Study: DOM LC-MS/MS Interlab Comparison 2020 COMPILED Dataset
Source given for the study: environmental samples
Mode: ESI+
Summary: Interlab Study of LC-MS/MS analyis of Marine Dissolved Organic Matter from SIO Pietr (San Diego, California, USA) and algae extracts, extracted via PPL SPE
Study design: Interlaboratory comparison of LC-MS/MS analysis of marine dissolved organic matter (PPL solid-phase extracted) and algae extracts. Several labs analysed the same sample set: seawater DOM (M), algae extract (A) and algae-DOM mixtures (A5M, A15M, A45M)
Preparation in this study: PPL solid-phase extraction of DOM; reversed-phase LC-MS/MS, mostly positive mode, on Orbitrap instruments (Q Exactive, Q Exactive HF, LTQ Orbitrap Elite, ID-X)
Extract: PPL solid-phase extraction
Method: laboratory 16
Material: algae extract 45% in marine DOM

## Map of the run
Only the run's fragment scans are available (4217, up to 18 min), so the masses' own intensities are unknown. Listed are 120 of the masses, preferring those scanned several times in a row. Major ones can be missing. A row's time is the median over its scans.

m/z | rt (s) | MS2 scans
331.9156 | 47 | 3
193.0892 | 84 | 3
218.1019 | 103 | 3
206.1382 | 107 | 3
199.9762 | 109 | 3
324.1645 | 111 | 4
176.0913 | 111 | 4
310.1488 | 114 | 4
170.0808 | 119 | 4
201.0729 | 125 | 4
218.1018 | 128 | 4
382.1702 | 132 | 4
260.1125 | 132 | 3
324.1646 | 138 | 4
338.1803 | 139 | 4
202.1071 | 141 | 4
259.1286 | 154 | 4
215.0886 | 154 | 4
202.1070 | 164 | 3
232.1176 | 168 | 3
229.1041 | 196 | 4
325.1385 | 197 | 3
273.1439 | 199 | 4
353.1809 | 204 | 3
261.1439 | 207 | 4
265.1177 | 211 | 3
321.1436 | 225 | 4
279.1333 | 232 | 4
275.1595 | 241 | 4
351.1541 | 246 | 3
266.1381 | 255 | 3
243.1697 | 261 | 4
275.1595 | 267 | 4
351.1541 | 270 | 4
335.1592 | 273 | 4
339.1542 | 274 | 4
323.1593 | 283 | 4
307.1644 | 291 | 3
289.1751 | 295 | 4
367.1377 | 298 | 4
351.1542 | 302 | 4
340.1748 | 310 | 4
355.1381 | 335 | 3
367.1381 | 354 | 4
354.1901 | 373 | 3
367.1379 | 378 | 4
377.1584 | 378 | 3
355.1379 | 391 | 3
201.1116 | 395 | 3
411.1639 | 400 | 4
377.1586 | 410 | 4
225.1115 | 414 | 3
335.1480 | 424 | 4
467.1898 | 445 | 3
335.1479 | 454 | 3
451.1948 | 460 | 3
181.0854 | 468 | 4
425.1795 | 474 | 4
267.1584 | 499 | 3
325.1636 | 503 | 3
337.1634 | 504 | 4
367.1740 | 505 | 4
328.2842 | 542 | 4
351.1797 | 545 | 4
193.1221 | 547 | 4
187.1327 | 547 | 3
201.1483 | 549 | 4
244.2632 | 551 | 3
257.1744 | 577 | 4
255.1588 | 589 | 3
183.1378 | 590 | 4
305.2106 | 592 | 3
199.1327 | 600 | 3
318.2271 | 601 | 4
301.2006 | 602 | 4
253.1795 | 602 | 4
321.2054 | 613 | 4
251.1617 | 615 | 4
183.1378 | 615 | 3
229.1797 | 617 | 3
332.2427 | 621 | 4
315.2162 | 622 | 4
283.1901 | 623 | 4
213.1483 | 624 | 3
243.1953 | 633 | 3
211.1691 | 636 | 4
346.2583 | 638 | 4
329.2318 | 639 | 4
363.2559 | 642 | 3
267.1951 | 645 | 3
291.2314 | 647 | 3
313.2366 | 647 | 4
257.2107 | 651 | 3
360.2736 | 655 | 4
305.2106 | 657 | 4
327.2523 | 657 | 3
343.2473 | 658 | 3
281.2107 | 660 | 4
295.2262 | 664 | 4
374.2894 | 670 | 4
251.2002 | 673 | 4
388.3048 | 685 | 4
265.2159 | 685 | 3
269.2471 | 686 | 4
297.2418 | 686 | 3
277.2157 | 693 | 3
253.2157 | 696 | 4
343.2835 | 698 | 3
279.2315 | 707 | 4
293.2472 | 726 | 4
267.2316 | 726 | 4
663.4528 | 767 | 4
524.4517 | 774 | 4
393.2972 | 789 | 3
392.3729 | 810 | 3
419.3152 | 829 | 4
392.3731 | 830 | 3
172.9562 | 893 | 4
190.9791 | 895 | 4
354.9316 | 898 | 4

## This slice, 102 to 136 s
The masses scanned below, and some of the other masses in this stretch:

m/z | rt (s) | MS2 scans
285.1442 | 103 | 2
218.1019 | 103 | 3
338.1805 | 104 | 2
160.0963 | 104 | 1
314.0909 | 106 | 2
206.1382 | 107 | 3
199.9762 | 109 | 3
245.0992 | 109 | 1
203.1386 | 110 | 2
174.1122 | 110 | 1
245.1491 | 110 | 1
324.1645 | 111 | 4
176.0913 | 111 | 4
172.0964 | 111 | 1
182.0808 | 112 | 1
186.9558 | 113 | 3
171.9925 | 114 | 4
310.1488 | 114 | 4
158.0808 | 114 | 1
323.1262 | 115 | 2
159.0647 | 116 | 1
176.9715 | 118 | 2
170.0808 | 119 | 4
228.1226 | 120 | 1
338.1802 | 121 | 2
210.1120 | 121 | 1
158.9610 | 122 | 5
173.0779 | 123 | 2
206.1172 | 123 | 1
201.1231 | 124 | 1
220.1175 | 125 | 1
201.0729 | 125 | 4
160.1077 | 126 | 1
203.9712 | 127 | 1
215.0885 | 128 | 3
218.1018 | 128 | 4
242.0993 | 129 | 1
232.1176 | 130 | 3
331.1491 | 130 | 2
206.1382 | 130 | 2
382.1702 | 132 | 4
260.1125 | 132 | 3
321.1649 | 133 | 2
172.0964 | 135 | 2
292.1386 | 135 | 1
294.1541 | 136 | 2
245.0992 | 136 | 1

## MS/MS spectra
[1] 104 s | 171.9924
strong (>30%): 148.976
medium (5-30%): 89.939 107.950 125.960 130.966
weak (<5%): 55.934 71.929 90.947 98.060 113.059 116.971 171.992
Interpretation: Likely inorganic or metal-containing ion. Confidence 0.80.

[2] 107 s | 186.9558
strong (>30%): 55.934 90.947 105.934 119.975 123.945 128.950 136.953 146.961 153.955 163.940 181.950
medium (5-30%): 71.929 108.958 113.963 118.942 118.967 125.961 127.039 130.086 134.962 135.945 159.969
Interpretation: Likely inorganic or metal-containing ion. Confidence 0.80.

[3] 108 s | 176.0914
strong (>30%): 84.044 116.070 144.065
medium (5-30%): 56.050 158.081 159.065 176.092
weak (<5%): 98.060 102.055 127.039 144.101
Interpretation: Tentatively dimethyl 2-aminopentanedioate, COC(=O)CCC(N)C(=O)OC (C7H13NO4, [M+H]+). Confidence 0.70. Class: Carboxylic acids and derivatives.
Structure candidates for C7H13NO4 [M+H]+, most likely first:
  dimethyl 2-aminopentanedioate, COC(=O)CCC(N)C(=O)OC, p=70%
  other, p=30%
Annotated peaks:
  m/z 176.092 precursor
  m/z 159.065 C7H11O4+
  m/z 158.081 C7H12NO3+
  m/z 144.065 C6H10NO3+
  m/z 116.070 C5H10NO2+
  m/z 102.055 C4H8NO2+
  m/z 84.044 C4H6NO+
  m/z 56.050 C3H6N+

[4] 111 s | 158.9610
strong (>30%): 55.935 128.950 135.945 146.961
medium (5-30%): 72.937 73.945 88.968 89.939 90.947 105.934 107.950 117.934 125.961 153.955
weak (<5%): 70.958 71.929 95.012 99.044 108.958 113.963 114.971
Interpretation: Likely inorganic or metal-containing ion. Confidence 0.80.

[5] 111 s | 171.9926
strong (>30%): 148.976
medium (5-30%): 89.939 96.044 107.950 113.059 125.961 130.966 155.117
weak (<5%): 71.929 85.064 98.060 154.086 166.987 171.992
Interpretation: Likely inorganic or metal-containing ion. Confidence 0.80.

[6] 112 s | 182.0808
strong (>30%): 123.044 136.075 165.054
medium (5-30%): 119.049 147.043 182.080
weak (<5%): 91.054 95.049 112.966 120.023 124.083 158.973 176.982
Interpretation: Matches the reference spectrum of Tyrosine. Formula C9H11NO3, ion [M+H]+, structure NC(Cc1ccc(O)cc1)C(=O)O.
Annotated peaks:
  m/z 182.080 precursor
  m/z 165.054 C9H9O3+
  m/z 147.043 C9H7O2+
  m/z 136.075 C8H10NO+
  m/z 123.044 C7H7O2+
  m/z 119.049 C8H7O+
  m/z 95.049 C6H7O+
  m/z 91.054 C7H7+

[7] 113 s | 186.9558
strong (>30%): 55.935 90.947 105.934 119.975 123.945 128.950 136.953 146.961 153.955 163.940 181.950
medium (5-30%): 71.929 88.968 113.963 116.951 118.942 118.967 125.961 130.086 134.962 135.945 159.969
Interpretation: Likely inorganic or metal-containing ion. Confidence 0.80.

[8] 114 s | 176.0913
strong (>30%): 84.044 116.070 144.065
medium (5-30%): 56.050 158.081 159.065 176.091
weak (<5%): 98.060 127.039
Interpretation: Tentatively dimethyl 2-aminopentanedioate, COC(=O)CCC(N)C(=O)OC (C7H13NO4, [M+H]+). Confidence 0.70.
Structure candidates for C7H13NO4 [M+H]+, most likely first:
  dimethyl 2-aminopentanedioate, COC(=O)CCC(N)C(=O)OC, p=70%
  other, p=30%
Annotated peaks:
  m/z 176.091 precursor
  m/z 159.065 C7H11O4+
  m/z 158.081 C7H12NO3+
  m/z 144.065 C6H10NO3+
  m/z 116.070 C5H10NO2+
  m/z 84.044 C4H6NO+
  m/z 56.050 C3H6N+

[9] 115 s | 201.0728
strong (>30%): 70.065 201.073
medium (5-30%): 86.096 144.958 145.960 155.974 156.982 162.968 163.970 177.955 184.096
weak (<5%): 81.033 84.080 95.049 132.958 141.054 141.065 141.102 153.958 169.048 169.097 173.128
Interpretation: Small ions: 141.065 C6H9N2O2+, 70.065 C4H8N+. Possible markers: 70.065 (proline immonium).

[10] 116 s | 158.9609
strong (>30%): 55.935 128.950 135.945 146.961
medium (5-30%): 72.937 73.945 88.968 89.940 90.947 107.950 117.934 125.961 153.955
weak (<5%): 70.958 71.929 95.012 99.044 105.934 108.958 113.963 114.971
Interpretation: Likely inorganic or metal-containing ion. Confidence 0.80.

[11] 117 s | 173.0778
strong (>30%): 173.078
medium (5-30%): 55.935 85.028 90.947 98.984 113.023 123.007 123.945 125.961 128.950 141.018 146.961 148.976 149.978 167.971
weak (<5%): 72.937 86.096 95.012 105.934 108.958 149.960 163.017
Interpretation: Likely inorganic or metal-containing ion. This scan alone may not settle the call. Confidence 0.78.

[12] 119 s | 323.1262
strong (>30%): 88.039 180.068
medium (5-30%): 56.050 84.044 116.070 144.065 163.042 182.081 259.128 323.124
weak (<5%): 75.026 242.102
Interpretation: C12H23N2O6S+; most likely C12H22N2O6S as [M+H]+. No structure assigned. Confidence 0.98. Class: Carboxylic acids and derivatives.
Structure candidates for C12H22N2O6S [M+H]+, most likely first:
  COC(=O)C(N)CCC(=O)NC(CC[S+](C)[O-])C(=O)OC (in silico), p=12%
  other, p=88%
Annotated peaks:
  m/z 323.124 precursor
  m/z 259.128 C11H19N2O5+
  m/z 182.081 C9H12NO3+
  m/z 180.068 C6H14NO3S+
  m/z 163.042 C6H11O3S+
  m/z 144.065 C6H10NO3+
  m/z 116.070 C5H10NO2+
  m/z 88.039 C3H6NO2+
  m/z 84.044 C4H6NO+
  m/z 56.050 C3H6N+

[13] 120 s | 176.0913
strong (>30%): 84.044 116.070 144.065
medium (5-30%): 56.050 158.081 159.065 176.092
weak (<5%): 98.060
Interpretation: Tentatively dimethyl 2-aminopentanedioate, COC(=O)CCC(N)C(=O)OC (C7H13NO4, [M+H]+). Confidence 0.70. Class: Carboxylic acids and derivatives.
Structure candidates for C7H13NO4 [M+H]+, most likely first:
  dimethyl 2-aminopentanedioate, COC(=O)CCC(N)C(=O)OC, p=70%
  other, p=30%
Annotated peaks:
  m/z 176.092 precursor
  m/z 159.065 C7H11O4+
  m/z 158.081 C7H12NO3+
  m/z 144.065 C6H10NO3+
  m/z 116.070 C5H10NO2+
  m/z 84.044 C4H6NO+
  m/z 56.050 C3H6N+

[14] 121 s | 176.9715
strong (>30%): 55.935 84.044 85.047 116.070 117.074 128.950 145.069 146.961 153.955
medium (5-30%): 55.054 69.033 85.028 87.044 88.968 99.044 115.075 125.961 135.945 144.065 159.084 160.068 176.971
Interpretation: Likely inorganic or metal-containing ion. This scan alone may not settle the call. Confidence 0.78.

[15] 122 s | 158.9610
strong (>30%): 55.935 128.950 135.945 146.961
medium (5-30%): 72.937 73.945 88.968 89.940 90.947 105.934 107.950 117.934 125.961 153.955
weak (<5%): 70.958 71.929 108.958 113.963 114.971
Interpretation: Likely inorganic or metal-containing ion. Confidence 0.80.

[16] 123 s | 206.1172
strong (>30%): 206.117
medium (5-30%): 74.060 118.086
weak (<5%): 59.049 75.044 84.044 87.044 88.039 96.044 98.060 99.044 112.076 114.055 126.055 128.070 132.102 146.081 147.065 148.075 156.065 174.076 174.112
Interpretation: Best ion formula, uncertain: C12H16NO2+. Confidence 0.79.
Annotated peaks:
  m/z 206.117 precursor
  m/z 148.075 C9H10NO+
  m/z 128.070 C6H10NO2+
  m/z 126.055 C6H8NO2+
  m/z 118.086 C5H12NO2+
  m/z 114.055 C5H8NO2+
  m/z 112.076 C6H10NO+
  m/z 99.044 C5H7O2+
  m/z 98.060 C5H8NO+
  m/z 96.044 C5H6NO+
  m/z 88.039 C3H6NO2+
  m/z 87.044 C4H7O2+
  m/z 84.044 C4H6NO+
  m/z 75.044 C3H7O2+
  m/z 74.060 C3H8NO+
  m/z 59.049 C3H7O+

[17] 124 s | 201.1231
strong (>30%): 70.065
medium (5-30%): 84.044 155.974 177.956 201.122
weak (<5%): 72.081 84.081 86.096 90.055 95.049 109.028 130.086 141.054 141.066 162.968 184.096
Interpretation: Ion formula C9H17N2O3+; adduct and structure open. Confidence 0.99.
Annotated peaks:
  m/z 201.122 precursor
  m/z 90.055 C3H8NO2+
  m/z 86.096 C5H12N+
  m/z 84.044 C4H6NO+
  m/z 70.065 C4H8N+

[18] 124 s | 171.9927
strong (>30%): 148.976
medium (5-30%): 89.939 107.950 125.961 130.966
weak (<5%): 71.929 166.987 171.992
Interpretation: Likely inorganic or metal-containing ion. Confidence 0.80.

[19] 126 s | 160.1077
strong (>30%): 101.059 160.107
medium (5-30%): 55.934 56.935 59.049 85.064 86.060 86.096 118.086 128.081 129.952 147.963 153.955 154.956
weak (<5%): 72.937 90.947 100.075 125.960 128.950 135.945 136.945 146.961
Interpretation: C6H14N3O2+; most likely C6H13N3O2 as [M+H]+. No structure assigned. Confidence 0.99.
Structure candidates for C6H13N3O2 [M+H]+, most likely first:
  Guanidinobutyric acid methyl ester, COC(=O)CCCNC(=N)N, p=10%
  other, p=90%
Annotated peaks:
  m/z 160.107 precursor
  m/z 128.081 C5H10N3O+
  m/z 118.086 C5H12NO2+
  m/z 101.059 C5H9O2+
  m/z 86.096 C5H12N+
  m/z 86.060 C4H8NO+
  m/z 85.064 C5H9O+
  m/z 59.049 C3H7O+

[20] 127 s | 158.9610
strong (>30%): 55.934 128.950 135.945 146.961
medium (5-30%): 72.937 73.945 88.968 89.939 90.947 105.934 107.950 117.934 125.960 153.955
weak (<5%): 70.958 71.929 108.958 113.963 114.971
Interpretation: Likely inorganic or metal-containing ion. Confidence 0.80.

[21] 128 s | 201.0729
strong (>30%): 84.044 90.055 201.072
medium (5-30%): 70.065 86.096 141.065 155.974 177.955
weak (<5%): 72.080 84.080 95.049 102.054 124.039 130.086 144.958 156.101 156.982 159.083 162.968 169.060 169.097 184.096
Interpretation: Small ions: 169.060 C7H9N2O3+, 141.065 C6H9N2O2+, 124.039 C6H6NO2+, 90.055 C3H8NO2+, 84.044 C4H6NO+, 70.065 C4H8N+. Possible markers: 84.044 (glutamate or glutamine fragment), 70.065 (proline immonium).

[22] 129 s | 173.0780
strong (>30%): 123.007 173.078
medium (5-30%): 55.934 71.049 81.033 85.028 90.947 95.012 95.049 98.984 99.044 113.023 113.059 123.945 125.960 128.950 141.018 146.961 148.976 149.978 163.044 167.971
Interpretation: Likely inorganic or metal-containing ion. This scan alone may not settle the call. Confidence 0.78.

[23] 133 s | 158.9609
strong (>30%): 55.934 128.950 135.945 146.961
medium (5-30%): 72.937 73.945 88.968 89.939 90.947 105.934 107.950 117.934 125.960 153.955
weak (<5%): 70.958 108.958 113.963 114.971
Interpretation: Likely inorganic or metal-containing ion. Confidence 0.80.

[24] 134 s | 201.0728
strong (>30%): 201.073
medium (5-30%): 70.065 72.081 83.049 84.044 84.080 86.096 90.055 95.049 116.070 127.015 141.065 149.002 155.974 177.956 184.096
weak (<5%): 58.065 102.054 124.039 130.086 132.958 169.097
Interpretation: Small ions: 141.065 C6H9N2O2+, 124.039 C6H6NO2+, 90.055 C3H8NO2+, 84.044 C4H6NO+, 70.065 C4H8N+, 58.065 C3H8N+. Possible markers: 84.044 (glutamate or glutamine fragment), 70.065 (proline immonium).

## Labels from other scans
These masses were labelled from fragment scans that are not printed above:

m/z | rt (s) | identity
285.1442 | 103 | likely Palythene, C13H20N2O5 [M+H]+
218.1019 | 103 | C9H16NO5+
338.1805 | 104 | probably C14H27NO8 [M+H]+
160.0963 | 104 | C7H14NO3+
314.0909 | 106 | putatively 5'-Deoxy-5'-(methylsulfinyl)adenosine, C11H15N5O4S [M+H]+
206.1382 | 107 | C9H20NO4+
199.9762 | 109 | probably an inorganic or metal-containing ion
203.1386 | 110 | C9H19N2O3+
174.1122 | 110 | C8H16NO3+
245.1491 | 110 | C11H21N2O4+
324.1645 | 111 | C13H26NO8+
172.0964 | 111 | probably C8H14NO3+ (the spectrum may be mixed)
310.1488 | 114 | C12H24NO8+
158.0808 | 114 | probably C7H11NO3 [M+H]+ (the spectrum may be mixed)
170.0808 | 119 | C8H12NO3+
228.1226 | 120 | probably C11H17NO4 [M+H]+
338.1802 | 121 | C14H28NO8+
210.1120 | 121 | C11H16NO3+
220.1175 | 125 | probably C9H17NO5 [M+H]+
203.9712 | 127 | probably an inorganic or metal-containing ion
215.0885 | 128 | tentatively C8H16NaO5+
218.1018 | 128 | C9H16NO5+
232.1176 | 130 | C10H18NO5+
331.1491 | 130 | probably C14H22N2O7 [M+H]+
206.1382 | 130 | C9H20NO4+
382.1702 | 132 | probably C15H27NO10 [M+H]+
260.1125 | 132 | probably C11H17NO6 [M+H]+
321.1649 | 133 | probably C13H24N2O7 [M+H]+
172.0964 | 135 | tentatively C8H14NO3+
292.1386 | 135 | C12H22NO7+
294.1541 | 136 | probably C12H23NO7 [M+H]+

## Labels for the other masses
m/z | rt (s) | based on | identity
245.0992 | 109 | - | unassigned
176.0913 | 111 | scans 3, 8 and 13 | tentatively dimethyl 2-aminopentanedioate, C7H13NO4 [M+H]+
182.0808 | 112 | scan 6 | putatively Tyrosine, C9H11NO3 [M+H]+
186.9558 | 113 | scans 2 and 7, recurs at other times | probably an inorganic or metal-containing ion (perhaps background, or a peak's tail)
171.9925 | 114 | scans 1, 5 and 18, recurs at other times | probably an inorganic or metal-containing ion (perhaps background, or a peak's tail)
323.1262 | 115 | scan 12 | probably C12H22N2O6S [M+H]+
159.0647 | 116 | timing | probably [M+H-NH3]+ of the molecule that gives 176.0913 (tentatively dimethyl 2-aminopentanedioate)
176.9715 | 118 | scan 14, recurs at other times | probably an inorganic or metal-containing ion (perhaps background, or a peak's tail)
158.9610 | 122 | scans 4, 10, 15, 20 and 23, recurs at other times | probably an inorganic or metal-containing ion (perhaps background, or a peak's tail)
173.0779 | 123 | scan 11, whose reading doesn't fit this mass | unassigned
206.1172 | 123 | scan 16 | tentatively C12H16NO2+
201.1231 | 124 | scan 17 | C9H17N2O3+
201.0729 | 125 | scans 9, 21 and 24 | unassigned
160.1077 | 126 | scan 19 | probably C6H13N3O2 [M+H]+
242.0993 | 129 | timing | probably [M+Na]+ of the molecule that gives 220.1175 (C9H17NO5)
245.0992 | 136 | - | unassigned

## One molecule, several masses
- At 111 s, 2 masses probably come from one molecule, tentatively dimethyl 2-aminopentanedioate (C7H13NO4): 176.0913 [M+H]+ and 159.0647 [M+H-NH3]+.
- At 125 s, 2 masses probably come from one molecule, C9H17NO5: 220.1175 [M+H]+ and 242.0993 [M+Na]+.